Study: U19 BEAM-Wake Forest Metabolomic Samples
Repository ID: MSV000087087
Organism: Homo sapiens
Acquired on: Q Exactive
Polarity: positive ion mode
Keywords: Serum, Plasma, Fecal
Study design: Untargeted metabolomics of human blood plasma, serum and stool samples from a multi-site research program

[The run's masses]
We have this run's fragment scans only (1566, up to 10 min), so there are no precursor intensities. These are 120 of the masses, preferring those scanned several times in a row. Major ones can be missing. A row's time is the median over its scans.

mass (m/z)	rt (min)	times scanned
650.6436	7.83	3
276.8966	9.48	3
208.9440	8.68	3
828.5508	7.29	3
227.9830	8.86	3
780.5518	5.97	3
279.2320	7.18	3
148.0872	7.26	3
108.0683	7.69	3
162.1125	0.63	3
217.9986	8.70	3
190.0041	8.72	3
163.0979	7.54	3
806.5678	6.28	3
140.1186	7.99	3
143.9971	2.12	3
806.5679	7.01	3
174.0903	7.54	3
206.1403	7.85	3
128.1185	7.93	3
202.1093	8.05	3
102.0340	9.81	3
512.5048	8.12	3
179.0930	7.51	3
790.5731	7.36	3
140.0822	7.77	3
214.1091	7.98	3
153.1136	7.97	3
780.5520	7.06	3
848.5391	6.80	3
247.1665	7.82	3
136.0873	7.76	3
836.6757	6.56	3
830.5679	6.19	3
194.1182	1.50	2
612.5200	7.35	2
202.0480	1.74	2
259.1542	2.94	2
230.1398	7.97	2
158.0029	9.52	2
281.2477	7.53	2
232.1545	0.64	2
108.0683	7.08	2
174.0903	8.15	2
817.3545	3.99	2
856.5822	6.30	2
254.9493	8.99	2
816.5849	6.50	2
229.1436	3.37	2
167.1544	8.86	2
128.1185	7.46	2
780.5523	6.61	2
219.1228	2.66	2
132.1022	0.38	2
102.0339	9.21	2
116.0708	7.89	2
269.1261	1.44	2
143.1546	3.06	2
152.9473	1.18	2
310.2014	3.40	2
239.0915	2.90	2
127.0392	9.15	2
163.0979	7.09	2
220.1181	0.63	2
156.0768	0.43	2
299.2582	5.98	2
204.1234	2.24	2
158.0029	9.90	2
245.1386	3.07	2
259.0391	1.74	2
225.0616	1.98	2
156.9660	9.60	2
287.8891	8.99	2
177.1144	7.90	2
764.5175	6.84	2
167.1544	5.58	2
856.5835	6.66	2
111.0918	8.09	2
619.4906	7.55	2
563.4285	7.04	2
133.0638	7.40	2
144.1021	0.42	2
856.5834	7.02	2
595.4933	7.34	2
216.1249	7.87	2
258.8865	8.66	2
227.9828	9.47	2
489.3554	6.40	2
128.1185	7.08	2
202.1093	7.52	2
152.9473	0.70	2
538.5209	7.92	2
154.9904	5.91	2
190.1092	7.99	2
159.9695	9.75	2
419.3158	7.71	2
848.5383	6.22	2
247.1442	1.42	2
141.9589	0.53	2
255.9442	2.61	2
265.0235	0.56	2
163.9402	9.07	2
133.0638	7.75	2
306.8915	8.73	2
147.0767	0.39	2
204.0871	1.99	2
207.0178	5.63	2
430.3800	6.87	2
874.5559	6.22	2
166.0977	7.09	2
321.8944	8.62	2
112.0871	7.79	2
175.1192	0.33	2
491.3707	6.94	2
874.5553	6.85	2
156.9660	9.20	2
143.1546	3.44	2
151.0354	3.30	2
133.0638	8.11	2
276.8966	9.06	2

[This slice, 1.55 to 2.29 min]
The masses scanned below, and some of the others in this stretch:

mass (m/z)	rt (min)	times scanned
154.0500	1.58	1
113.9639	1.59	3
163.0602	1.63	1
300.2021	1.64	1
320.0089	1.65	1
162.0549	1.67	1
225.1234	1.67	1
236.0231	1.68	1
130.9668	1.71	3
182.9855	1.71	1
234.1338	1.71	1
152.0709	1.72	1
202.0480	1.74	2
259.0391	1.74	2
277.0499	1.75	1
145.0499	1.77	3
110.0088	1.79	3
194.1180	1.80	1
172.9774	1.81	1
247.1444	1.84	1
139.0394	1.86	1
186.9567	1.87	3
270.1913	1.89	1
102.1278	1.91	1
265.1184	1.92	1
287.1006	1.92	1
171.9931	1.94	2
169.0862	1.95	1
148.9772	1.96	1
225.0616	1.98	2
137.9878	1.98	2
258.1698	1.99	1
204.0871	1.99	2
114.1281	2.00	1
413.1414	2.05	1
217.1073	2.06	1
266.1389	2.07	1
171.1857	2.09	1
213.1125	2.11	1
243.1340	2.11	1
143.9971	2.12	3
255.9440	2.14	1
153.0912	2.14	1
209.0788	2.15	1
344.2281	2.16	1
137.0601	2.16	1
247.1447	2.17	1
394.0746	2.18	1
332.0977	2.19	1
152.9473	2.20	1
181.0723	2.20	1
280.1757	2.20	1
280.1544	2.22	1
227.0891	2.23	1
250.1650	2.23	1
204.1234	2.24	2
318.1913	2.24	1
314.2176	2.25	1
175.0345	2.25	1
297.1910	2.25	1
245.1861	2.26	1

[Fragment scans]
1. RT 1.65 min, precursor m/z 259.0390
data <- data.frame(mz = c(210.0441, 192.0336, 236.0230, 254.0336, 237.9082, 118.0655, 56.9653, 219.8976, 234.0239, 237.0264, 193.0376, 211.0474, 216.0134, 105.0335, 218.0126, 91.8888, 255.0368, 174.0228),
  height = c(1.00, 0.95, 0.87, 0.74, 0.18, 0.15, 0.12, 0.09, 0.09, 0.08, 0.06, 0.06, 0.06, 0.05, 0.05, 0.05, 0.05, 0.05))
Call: Likely metal adduct ion.

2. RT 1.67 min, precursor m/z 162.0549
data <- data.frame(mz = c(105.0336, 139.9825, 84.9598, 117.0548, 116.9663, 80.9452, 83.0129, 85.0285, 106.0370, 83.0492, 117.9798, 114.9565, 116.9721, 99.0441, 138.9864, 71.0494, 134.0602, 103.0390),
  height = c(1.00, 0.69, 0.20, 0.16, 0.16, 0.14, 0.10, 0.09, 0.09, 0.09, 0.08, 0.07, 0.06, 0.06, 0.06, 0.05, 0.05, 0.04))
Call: The ion is C9H8NO2+. Some main peaks are unassigned, so the spectrum may be mixed.

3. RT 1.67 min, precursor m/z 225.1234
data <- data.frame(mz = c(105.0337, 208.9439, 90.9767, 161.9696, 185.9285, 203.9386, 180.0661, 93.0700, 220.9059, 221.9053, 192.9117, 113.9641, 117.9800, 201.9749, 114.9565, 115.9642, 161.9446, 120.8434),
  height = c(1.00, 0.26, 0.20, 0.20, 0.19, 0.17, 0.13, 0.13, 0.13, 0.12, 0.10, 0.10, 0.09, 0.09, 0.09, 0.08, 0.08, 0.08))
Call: Best ion formula, uncertain: C11H17N2O3+.

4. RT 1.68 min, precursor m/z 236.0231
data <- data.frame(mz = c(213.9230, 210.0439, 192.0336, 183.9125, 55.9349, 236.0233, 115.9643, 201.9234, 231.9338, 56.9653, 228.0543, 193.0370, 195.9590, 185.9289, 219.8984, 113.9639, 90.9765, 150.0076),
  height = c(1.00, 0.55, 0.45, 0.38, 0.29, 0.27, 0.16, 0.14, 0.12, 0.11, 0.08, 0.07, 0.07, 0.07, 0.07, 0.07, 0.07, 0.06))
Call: Likely inorganic or metal-containing ion.

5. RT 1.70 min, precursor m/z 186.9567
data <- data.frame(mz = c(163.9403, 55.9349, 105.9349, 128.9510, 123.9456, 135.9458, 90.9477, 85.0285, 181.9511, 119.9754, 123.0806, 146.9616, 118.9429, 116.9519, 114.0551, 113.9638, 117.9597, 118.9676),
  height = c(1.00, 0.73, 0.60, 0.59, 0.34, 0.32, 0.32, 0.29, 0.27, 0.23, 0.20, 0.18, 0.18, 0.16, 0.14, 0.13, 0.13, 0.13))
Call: Likely inorganic or metal-containing ion.

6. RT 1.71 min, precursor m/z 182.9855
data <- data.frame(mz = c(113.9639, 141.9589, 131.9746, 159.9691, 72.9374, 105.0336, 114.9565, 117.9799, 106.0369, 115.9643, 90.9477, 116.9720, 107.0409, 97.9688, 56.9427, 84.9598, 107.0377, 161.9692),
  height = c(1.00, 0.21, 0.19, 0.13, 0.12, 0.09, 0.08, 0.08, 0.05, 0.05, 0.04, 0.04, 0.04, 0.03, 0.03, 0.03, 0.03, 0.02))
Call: Likely inorganic or metal-containing ion.

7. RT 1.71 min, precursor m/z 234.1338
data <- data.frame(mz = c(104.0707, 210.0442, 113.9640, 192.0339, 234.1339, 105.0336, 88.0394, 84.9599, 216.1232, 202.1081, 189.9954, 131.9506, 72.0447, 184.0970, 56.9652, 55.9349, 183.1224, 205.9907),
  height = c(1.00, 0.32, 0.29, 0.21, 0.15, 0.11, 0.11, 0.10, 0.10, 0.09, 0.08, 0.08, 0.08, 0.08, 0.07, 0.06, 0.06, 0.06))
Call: Tentatively Hopantenic acid, CC(C)(CO)C(O)C(=O)NCCCC(=O)O or a related isomer (C10H19NO5, [M+H]+). Likely class: Carboxylic acids and derivatives.
Chance of each structure for C10H19NO5 [M+H]+: Hopantenic acid, CC(C)(CO)C(O)C(=O)NCCCC(=O)O 0.38; Methyl pantothenate, COC(=O)CCNC(=O)C(O)C(C)(C)CO 0.16; other 0.46
Peak formulas, by exact mass: m/z 234.1339 C10H20NO5+ (precursor); m/z 216.1232 C10H18NO4+ (H2O lost); m/z 202.1081 C9H16NO4+ (CH4O lost); m/z 184.0970 C9H14NO3+; m/z 105.0336 C7H5O+; m/z 104.0707 C4H10NO2+ (C6H10O3 lost); m/z 88.0394 C3H6NO2+ (C7H14O3 lost); m/z 72.0447 C3H6NO+ (C7H14O4 lost)

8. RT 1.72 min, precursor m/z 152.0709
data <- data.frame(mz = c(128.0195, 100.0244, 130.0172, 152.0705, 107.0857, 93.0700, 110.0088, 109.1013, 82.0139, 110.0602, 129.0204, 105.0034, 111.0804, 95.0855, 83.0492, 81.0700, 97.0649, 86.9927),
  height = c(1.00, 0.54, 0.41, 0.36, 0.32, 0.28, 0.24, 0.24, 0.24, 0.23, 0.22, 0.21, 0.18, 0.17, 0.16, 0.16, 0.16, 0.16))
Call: Best ion formula, uncertain: C8H10NO2+. Some main peaks are unassigned, so the spectrum may be mixed.

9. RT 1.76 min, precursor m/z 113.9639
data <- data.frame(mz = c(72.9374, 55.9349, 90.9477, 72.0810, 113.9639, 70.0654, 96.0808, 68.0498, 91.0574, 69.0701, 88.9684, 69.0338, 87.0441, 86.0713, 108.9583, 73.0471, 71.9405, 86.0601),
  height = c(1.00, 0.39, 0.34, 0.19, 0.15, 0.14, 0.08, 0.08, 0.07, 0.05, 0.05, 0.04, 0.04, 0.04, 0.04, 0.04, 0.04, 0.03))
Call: Likely iron adduct ion: FeC2H4NO+.

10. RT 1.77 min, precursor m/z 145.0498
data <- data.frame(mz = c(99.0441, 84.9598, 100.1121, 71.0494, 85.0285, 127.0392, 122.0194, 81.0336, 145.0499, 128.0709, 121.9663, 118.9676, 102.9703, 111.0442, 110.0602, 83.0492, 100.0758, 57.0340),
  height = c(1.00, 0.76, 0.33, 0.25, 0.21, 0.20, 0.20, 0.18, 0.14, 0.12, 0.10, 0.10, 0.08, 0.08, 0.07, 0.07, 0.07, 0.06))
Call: Best ion formula, uncertain: C6H9O4+.
Peak formulas, by exact mass: m/z 145.0499 C6H9O4+ (precursor); m/z 127.0392 C6H7O3+ (H2O lost); m/z 99.0441 C5H7O2+ (CH2O2 lost); m/z 85.0285 C4H5O2+ (C2H4O2 lost); m/z 83.0492 C5H7O+ (CH2O3 lost); m/z 81.0336 C5H5O+ (CH2O2 + H2O lost); m/z 71.0494 C4H7O+ (C2H2O3 lost); m/z 57.0340 C3H5O+ (C3H4O3 lost)

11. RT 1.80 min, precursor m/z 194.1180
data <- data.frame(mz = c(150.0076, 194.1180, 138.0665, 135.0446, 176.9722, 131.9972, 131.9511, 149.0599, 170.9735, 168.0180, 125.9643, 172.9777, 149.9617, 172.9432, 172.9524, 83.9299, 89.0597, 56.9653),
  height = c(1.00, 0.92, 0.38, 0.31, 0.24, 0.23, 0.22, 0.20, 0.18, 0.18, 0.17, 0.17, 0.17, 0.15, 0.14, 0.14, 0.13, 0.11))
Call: Best ion formula, uncertain: C11H16NO2+. Some main peaks are unassigned, so the spectrum may be mixed.

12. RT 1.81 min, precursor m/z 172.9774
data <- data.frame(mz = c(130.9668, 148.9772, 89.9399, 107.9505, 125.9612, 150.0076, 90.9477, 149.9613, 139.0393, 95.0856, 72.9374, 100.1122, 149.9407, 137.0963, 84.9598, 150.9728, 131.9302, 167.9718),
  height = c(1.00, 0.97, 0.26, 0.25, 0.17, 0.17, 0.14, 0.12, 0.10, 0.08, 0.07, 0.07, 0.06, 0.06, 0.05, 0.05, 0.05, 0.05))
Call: Likely inorganic or metal-containing ion.

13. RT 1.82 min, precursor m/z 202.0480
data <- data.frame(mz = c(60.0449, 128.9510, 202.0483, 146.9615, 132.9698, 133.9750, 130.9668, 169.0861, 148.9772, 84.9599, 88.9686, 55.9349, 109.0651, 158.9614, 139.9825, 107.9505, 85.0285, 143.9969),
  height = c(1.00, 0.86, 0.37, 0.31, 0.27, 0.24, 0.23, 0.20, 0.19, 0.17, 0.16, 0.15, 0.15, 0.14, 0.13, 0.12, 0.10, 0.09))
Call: Best ion formula, uncertain: C9H9NNaO3+. This ion alone may not settle the call. Some main peaks are unassigned, so the spectrum may be mixed.

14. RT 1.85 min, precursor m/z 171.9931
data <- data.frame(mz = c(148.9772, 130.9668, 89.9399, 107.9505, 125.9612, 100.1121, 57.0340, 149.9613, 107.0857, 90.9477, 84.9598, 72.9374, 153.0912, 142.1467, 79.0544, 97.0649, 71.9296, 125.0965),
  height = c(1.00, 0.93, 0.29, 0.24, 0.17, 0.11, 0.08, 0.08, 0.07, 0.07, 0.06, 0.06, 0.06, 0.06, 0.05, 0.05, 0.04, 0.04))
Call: Likely inorganic or metal-containing ion.

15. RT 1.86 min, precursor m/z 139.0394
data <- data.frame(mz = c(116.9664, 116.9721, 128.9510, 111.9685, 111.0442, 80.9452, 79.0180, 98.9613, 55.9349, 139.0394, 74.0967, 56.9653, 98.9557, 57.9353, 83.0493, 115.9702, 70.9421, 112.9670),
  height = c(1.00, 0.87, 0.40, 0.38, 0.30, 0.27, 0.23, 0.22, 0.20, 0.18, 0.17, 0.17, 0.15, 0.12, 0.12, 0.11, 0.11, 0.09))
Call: Best ion formula, uncertain: C7H7O3+. A better scan would help confirm this. Some main peaks are unassigned, so the spectrum may be mixed.

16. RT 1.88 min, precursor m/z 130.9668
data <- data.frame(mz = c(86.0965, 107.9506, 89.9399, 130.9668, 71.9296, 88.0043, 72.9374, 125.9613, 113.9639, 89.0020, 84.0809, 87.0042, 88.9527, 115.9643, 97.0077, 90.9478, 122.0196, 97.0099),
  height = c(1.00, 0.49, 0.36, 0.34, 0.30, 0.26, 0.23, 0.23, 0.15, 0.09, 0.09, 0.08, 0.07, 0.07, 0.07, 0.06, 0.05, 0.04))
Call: Likely iron adduct ion: FeC2H5NO2+.

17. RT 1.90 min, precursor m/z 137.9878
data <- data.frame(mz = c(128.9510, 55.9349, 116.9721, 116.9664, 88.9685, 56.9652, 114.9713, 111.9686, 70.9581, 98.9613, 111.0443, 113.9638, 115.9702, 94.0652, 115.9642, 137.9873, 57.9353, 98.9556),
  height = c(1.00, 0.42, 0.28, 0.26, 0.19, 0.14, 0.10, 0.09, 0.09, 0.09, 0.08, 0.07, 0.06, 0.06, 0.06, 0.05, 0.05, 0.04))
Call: Likely inorganic or metal-containing ion.

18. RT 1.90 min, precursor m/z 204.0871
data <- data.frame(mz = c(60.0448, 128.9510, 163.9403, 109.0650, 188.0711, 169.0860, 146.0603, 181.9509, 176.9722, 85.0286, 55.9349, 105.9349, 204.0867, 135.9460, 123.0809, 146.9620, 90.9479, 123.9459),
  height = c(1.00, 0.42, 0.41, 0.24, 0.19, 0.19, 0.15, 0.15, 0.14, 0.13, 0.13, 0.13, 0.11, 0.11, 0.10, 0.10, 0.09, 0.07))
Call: The ion is C8H14NO5+. A better scan would help confirm this. Some main peaks are unassigned, so the spectrum may be mixed.

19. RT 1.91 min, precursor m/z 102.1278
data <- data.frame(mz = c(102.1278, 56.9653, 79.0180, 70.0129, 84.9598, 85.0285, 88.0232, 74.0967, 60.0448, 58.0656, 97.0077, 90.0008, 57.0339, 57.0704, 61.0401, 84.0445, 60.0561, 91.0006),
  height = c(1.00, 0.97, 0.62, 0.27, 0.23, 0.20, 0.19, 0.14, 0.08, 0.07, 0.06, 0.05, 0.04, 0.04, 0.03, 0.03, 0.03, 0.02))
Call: C6H16N+; most likely C6H15N as [M+H]+. No structure assigned. Some main peaks are unassigned, so the spectrum may be mixed.

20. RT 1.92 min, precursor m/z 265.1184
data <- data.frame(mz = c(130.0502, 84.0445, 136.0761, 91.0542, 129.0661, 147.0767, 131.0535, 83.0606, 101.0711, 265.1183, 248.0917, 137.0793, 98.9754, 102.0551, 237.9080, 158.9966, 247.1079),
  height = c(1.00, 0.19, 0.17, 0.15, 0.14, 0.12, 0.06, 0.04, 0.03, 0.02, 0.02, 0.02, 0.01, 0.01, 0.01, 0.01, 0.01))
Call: Neutral formula C13H16N2O4 ([M+H]+); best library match Phenylacetylglutamine, SMILES NC(=O)CCC(NC(=O)Cc1ccccc1)C(=O)O. Stereochemistry is not determined.
Peak formulas, by exact mass: m/z 265.1183 C13H17N2O4+ (precursor); m/z 248.0917 C13H14NO4+ (NH3 lost); m/z 247.1079 C13H15N2O3+ (H2O lost); m/z 147.0767 C5H11N2O3+ from *NC(CCC(N)=O)C(=O)O; m/z 136.0761 C8H10NO+ from *NC(=O)Cc1ccccc1; m/z 130.0502 C5H8NO3+ from *C(CCC(N)=O)C(=O)O; m/z 129.0661 C5H9N2O2+ (C8H8O2 lost); m/z 102.0551 C4H8NO2+ (C9H9NO2 lost); m/z 101.0711 C4H9N2O+ (C9H8O3 lost); m/z 91.0542 C7H7+ benzyl/tropylium; m/z 84.0445 C4H6NO+ (C9H11NO3 lost); m/z 83.0606 C4H7N2+ (C9H10O4 lost)

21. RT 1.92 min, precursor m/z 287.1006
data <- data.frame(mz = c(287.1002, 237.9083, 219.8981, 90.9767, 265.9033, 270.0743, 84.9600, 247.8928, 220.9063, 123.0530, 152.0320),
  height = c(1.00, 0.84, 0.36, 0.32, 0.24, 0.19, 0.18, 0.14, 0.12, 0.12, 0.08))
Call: Elutes with scan 20, and together they fit one molecule, C13H16N2O4, as [M+H]+ there and [M+Na]+ here. The ion is then C13H16N2NaO4+.

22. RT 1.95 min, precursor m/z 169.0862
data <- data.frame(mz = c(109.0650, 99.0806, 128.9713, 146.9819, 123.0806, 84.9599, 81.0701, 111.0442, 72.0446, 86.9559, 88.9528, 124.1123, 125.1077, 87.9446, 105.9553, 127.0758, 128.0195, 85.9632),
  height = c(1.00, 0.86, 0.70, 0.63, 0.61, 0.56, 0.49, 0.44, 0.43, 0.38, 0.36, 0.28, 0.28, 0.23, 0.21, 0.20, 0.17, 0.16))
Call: C9H13O3+; most likely C9H12O3 as [M+H]+. No structure assigned. Some main peaks are unassigned, so the spectrum may be mixed.

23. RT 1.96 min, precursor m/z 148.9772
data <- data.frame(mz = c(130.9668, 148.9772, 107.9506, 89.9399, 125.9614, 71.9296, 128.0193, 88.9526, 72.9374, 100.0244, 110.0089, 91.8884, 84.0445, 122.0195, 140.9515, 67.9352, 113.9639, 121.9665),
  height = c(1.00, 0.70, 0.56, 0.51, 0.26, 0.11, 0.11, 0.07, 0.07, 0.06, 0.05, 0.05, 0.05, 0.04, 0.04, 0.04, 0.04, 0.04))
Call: Likely inorganic or metal-containing ion.

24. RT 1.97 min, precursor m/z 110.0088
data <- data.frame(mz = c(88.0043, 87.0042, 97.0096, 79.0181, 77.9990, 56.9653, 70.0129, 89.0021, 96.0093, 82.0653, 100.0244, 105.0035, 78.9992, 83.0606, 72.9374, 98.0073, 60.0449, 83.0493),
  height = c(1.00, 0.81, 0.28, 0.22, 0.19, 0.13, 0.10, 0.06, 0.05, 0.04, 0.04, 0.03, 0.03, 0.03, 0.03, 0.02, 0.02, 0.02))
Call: Likely magnesium adduct ion: MgC3H4NO2+. A better scan would help confirm this.

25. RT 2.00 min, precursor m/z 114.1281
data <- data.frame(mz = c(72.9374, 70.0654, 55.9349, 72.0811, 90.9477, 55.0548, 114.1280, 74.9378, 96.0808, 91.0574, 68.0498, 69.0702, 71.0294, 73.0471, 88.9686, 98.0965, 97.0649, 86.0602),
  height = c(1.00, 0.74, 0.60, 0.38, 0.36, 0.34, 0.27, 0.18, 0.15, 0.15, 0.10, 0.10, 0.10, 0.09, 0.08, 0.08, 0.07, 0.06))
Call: C7H16N+; most likely C7H15N as [M+H]+. No structure assigned.

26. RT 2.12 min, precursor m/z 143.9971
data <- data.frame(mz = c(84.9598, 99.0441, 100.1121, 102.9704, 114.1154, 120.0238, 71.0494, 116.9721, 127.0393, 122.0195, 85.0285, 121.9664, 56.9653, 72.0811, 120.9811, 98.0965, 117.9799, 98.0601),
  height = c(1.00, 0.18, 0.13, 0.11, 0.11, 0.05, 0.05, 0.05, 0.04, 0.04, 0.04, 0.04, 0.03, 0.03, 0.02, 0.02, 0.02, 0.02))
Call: No annotation.

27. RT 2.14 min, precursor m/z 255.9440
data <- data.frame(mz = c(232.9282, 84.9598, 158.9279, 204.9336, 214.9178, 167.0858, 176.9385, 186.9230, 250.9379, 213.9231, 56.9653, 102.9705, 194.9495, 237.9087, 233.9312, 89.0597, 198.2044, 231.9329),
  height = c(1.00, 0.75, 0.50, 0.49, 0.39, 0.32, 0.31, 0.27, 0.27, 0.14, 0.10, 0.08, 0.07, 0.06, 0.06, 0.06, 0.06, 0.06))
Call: Likely inorganic or metal-containing ion.

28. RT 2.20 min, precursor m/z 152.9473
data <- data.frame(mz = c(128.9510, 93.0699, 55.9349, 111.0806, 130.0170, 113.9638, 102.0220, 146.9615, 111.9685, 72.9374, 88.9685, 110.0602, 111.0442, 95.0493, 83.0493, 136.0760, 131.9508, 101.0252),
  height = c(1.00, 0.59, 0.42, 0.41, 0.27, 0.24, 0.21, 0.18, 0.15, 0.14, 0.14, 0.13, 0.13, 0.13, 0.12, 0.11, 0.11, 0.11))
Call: Unknown.

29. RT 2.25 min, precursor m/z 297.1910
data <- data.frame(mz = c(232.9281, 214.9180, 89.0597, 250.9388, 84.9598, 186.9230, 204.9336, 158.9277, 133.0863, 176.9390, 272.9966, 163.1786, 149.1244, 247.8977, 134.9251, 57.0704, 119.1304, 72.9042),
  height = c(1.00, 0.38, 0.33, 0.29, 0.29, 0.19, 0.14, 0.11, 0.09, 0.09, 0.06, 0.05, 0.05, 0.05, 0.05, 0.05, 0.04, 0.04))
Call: C13H29O7+; most likely C13H28O7 as [M+H]+. No structure assigned. Some main peaks are unassigned, so the spectrum may be mixed.

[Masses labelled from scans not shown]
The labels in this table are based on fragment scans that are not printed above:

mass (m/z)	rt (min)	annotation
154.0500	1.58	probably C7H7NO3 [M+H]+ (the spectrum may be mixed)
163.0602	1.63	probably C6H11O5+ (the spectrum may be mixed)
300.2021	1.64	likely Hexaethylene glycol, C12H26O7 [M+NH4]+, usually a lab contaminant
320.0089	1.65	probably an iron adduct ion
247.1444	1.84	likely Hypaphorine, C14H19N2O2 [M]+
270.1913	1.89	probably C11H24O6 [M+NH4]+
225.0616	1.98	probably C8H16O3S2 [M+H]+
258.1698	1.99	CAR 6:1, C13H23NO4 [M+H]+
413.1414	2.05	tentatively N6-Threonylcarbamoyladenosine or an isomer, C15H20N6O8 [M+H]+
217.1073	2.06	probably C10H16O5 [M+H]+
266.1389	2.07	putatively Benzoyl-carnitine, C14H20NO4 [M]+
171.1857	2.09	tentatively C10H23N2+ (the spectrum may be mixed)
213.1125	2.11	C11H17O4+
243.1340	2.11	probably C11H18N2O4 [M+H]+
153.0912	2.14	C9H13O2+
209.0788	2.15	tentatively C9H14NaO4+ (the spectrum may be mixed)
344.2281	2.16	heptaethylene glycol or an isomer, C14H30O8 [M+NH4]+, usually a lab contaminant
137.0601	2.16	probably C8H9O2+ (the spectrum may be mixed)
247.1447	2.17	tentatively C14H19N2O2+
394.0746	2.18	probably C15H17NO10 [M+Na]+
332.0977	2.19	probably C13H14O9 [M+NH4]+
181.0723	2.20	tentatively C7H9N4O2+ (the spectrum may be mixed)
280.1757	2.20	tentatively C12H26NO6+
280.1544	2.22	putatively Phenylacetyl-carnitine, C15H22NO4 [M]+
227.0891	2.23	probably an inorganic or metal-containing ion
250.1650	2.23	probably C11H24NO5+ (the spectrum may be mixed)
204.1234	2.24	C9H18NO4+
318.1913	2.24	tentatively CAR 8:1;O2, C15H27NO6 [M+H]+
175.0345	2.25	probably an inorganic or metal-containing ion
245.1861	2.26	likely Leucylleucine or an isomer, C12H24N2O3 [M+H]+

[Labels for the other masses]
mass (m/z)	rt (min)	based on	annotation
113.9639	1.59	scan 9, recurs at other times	probably an iron adduct ion (perhaps background, or a peak's tail)
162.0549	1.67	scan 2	probably C9H8NO2+ (the spectrum may be mixed)
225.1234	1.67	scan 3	tentatively C11H17N2O3+
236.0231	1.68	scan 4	probably an inorganic or metal-containing ion
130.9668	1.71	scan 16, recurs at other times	probably an iron adduct ion (perhaps background, or a peak's tail)
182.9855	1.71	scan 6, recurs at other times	probably an inorganic or metal-containing ion (perhaps background, or a peak's tail)
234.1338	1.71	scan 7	tentatively Hopantenic acid or an isomer, C10H19NO5 [M+H]+
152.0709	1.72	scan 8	tentatively C8H10NO2+ (the spectrum may be mixed)
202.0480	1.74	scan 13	tentatively C9H9NNaO3+ (the spectrum may be mixed)
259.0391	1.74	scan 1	probably a metal adduct ion
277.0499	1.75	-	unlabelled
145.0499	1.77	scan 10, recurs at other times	tentatively C6H9O4+ (perhaps background, or a peak's tail)
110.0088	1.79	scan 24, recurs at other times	probably a magnesium adduct ion (perhaps background, or a peak's tail)
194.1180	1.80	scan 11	tentatively C11H16NO2+ (the spectrum may be mixed)
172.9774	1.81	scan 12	probably an inorganic or metal-containing ion
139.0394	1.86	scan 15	tentatively C7H7O3+ (the spectrum may be mixed)
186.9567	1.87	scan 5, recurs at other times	probably an inorganic or metal-containing ion (perhaps background, or a peak's tail)
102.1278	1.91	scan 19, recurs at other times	probably C6H15N [M+H]+ (the spectrum may be mixed) (perhaps background, or a peak's tail)
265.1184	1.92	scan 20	putatively Phenylacetylglutamine, C13H16N2O4 [M+H]+
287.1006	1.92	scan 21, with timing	probably [M+Na]+ of the molecule that gives 265.1184 (putatively Phenylacetylglutamine)
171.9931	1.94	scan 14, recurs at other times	probably an inorganic or metal-containing ion (perhaps background, or a peak's tail)
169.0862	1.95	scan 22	probably C9H12O3 [M+H]+ (the spectrum may be mixed)
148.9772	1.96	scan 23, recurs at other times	probably an inorganic or metal-containing ion (perhaps background, or a peak's tail)
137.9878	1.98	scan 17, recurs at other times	probably an inorganic or metal-containing ion (perhaps background, or a peak's tail)
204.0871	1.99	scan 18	probably C8H14NO5+ (the spectrum may be mixed)
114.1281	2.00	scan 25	probably C7H15N [M+H]+
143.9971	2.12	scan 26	unlabelled
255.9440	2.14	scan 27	probably an inorganic or metal-containing ion
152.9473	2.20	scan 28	unlabelled
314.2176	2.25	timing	probably [M+NH4]+ of the molecule that gives 297.1910 (C13H28O7)
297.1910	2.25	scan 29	probably C13H28O7 [M+H]+ (the spectrum may be mixed)

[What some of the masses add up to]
- At 1.92 min, 2 masses probably come from one molecule, putatively Phenylacetylglutamine (C13H16N2O4): 265.1184 [M+H]+ and 287.1006 [M+Na]+.
- At 2.25 min, 2 masses probably come from one molecule, C13H28O7: 297.1910 [M+H]+ and 314.2176 [M+NH4]+.